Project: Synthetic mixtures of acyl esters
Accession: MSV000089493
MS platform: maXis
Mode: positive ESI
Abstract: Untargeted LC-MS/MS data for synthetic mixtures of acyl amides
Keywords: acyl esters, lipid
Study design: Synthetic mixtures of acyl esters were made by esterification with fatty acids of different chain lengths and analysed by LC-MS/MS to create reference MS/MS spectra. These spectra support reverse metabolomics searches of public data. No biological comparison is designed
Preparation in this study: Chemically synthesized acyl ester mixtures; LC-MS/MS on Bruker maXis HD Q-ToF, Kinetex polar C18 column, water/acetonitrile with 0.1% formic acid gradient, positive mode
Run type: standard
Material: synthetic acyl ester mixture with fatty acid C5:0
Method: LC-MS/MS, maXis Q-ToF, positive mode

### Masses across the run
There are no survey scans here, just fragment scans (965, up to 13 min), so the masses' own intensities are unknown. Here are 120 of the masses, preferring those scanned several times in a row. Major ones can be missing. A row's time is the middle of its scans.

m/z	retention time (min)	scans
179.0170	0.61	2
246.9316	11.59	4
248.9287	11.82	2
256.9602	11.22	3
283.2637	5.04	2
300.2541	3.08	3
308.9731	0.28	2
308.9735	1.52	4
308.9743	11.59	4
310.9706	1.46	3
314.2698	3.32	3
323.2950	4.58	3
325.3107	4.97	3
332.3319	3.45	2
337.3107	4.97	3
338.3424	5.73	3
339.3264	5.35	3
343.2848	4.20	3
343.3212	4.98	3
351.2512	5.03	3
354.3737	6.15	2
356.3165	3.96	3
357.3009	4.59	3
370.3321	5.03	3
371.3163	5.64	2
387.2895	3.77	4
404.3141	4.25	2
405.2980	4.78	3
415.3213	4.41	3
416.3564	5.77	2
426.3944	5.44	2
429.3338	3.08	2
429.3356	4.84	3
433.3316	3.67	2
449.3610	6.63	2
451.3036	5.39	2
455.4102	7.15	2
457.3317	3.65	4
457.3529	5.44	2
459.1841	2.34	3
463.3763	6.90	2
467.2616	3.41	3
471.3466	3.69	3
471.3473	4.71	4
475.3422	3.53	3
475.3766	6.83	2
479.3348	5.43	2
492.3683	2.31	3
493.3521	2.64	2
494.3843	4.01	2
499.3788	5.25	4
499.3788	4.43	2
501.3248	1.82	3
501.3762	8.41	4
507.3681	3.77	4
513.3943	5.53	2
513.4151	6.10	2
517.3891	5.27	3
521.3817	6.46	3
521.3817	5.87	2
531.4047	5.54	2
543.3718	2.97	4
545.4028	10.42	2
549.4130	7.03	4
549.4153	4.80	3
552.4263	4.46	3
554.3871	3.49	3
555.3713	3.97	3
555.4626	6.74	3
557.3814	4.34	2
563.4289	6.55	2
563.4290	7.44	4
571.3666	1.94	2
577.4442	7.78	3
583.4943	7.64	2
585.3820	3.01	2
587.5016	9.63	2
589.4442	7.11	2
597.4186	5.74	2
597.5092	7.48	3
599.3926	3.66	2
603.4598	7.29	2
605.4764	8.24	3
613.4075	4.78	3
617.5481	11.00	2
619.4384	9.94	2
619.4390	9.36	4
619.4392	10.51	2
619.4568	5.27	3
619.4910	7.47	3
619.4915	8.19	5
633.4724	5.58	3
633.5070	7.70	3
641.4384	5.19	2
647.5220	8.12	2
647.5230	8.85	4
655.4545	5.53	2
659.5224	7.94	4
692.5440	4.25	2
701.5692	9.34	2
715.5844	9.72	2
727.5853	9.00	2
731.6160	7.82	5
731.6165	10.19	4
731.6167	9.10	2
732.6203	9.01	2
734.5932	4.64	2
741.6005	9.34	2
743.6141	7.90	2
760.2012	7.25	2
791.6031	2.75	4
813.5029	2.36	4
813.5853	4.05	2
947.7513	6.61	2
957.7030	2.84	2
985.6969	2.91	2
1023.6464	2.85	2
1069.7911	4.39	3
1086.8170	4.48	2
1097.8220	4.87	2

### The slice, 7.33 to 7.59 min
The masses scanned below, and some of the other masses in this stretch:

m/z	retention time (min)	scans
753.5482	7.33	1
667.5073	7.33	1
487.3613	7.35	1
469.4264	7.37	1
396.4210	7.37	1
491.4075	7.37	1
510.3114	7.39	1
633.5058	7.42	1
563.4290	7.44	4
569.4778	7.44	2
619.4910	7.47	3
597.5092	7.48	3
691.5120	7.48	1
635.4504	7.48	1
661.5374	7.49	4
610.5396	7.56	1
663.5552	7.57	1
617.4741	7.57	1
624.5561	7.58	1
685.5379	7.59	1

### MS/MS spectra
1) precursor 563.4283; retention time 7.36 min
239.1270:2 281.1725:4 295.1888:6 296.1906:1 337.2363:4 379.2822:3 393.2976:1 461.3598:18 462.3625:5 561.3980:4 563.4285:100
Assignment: Ion formula probably C32H60NaO6+.
Assigned peaks:
239.1270 C13H19O4+
281.1725 C14H26NaO4+
337.2363 C20H33O4+
563.4285 C32H60NaO6+ precursor

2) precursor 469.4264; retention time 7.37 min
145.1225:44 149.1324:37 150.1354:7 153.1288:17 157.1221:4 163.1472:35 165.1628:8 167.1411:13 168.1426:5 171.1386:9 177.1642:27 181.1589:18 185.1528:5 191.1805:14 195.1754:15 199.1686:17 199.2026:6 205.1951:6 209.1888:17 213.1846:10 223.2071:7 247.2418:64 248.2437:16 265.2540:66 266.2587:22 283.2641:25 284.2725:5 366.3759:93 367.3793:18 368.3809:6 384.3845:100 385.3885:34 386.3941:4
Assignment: Composition C29H57O4+; not identified further. This scan alone may not settle the call.

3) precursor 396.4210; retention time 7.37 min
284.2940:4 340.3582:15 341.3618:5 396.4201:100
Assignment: C26H54NO+; most likely C26H53NO as [M+H]+. No structure assigned. Confidence 0.95. Likely class: Fatty Acyls.
Assigned peaks:
284.2940 C18H38NO+
340.3582 C22H46NO+ (C4H8 lost)
396.4201 C26H54NO+ precursor
Structure candidates for C26H53NO [M+H]+, most likely first:
N,N-dibutyloctadecanamide, CCCCCCCCCCCCCCCCCC(=O)N(CCCC)CCCC, p=0.09
N,N-bis(2-methylpropyl)octadecanamide, CCCCCCCCCCCCCCCCCC(=O)N(CC(C)C)CC(C)C, p=0.03
not listed, p=0.88

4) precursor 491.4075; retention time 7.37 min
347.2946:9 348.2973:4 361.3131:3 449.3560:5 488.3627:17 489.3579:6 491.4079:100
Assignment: Composition C29H56NaO4+; not identified further. Another ion of the same compound would help confirm this.

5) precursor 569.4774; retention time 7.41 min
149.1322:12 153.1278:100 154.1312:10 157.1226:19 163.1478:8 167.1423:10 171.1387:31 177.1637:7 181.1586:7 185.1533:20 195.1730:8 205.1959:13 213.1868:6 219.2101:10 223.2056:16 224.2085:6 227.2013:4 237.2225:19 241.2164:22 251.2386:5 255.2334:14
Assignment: C34H65O6+; most likely C34H64O6 as [M+H]+. No structure assigned. Confidence 0.77. Likely class: Fatty Acyls.
Assigned peaks:
149.1322 C11H17+
153.1278 C10H17O+
157.1226 C9H17O2+
163.1478 C12H19+
167.1423 C11H19O+
177.1637 C13H21+
181.1586 C12H21O+
185.1533 C11H21O2+
195.1730 C13H23O+
219.2101 C16H27+
223.2056 C15H27O+
241.2164 C15H29O2+

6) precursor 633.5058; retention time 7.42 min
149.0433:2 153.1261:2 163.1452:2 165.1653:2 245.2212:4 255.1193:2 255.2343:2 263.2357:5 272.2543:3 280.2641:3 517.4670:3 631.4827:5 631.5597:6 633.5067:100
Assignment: Ion formula probably C37H70NaO6+. This scan alone may not settle the call.

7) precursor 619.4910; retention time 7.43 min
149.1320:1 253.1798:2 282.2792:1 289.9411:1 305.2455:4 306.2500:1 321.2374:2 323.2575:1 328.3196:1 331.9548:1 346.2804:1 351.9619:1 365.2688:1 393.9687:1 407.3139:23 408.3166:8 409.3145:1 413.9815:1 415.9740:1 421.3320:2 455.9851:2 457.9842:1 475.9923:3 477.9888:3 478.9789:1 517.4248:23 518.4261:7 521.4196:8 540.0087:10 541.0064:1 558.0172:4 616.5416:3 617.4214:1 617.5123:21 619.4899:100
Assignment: Ion formula probably C36H68NaO6+. Another ion of the same compound would help confirm this.

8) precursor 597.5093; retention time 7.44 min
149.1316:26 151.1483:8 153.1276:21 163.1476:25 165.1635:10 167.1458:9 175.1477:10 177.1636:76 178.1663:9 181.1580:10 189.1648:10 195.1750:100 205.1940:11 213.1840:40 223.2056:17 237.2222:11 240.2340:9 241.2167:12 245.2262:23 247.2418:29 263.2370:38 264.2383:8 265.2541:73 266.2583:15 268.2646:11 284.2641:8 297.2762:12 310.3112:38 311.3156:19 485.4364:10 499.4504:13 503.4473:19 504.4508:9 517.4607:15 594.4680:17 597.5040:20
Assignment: Ion formula probably C36H69O6+. Confidence 0.83.
Assigned peaks:
149.1316 C11H17+
151.1483 C11H19+
153.1276 C10H17O+
163.1476 C12H19+
165.1635 C12H21+
175.1477 C13H19+
177.1636 C13H21+
181.1580 C12H21O+
195.1750 C13H23O+
205.1940 C15H25+
213.1840 C13H25O2+
223.2056 C15H27O+
241.2167 C15H29O2+
245.2262 C18H29+
247.2418 C18H31+
263.2370 C18H31O+
485.4364 C33H57O2+
499.4504 C34H59O2+
503.4473 C33H59O3+
517.4607 C34H61O3+
597.5040 C36H69O6+ precursor

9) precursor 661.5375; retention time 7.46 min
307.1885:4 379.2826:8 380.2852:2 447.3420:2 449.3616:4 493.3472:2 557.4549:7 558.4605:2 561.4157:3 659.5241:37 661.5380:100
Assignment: Tentative formulas, best first: C41H73O6+ 0.20. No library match.

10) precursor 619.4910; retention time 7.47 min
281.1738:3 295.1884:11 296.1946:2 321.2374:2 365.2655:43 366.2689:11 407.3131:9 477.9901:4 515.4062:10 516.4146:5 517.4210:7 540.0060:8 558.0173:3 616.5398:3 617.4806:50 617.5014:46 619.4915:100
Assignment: Composition C36H68NaO6+; not identified further. Another ion of the same compound would help confirm this.

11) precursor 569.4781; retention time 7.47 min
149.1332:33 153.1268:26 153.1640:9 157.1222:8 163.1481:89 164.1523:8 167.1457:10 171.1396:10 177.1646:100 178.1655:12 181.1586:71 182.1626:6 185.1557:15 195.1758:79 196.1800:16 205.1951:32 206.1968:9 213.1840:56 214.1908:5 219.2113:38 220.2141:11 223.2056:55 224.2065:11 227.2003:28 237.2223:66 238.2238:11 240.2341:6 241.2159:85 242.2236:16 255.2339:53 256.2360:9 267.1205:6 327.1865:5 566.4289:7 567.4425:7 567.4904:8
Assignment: Ion formula probably C34H65O6+. Confidence 0.63.
Assigned peaks:
149.1332 C11H17+
153.1268 C10H17O+
153.1640 C11H21+
157.1222 C9H17O2+
163.1481 C12H19+
181.1586 C12H21O+
205.1951 C15H25+
213.1840 C13H25O2+
219.2113 C16H27+
223.2056 C15H27O+
227.2003 C14H27O2+
241.2159 C15H29O2+

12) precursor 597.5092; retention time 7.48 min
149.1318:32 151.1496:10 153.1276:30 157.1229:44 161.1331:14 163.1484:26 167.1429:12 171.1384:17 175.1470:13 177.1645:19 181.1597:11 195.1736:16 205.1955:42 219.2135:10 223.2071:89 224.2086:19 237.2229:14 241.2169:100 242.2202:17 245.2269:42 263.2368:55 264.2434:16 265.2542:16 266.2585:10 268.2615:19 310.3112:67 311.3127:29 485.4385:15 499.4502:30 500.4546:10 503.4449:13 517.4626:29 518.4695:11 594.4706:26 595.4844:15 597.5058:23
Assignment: Composition C36H69O6+; not identified further. Confidence 0.94.
Assigned peaks:
149.1318 C11H17+
153.1276 C10H17O+
157.1229 C9H17O2+
161.1331 C12H17+
163.1484 C12H19+
167.1429 C11H19O+
171.1384 C10H19O2+
175.1470 C13H19+
195.1736 C13H23O+
205.1955 C15H25+
241.2169 C15H29O2+
245.2269 C18H29+
263.2368 C18H31O+
499.4502 C34H59O2+
503.4449 C33H59O3+
517.4626 C34H61O3+
518.4695 C34H62O3+•
597.5058 C36H69O6+ precursor

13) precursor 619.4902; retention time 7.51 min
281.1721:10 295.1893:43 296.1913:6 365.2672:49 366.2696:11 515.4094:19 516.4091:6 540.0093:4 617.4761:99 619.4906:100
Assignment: Composition C36H68NaO6+; not identified further. Another ion of the same compound would help confirm this.

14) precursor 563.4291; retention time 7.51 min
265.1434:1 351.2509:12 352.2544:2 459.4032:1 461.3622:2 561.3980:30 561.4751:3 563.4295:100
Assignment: Ion formula probably C32H60NaO6+. This scan alone may not settle the call.

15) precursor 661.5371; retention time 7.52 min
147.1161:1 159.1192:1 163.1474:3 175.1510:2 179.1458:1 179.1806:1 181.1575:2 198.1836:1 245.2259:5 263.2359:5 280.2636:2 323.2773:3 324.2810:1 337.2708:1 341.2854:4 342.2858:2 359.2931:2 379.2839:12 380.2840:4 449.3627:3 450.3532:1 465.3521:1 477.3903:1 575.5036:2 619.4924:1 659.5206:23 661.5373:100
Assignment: Ion formula probably C39H74NaO6+.

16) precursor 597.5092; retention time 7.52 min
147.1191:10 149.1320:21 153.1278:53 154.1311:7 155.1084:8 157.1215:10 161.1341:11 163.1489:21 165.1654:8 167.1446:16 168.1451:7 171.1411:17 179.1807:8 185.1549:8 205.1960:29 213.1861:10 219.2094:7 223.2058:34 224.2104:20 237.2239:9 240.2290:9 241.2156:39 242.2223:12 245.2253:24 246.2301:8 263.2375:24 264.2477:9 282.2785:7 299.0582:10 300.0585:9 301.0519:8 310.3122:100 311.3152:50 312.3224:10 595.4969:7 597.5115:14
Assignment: Composition C36H69O6+; not identified further.

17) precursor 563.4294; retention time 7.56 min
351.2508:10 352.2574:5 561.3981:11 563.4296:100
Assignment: C32H60NaO6+; most likely C32H60O6 as [M+Na]+. No structure assigned. This scan alone may not settle the call. Confidence 0.72.

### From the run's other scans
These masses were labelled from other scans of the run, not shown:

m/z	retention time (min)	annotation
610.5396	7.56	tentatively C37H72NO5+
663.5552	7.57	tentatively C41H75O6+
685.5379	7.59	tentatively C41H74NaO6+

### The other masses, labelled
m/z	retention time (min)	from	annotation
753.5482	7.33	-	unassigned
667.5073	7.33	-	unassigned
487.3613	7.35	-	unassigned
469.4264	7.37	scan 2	probably C29H57O4+
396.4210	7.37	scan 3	probably C26H53NO [M+H]+
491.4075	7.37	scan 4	probably C29H56NaO4+
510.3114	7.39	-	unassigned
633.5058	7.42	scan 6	tentatively C37H70NaO6+
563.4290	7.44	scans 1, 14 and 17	probably C32H60O6 [M+Na]+
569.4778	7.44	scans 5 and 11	probably C34H64O6 [M+H]+
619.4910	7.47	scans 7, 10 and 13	tentatively C36H68NaO6+
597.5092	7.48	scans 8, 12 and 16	tentatively C36H69O6+
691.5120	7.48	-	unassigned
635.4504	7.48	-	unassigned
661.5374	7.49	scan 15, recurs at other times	tentatively C39H74NaO6+ (perhaps background, or a peak's tail)
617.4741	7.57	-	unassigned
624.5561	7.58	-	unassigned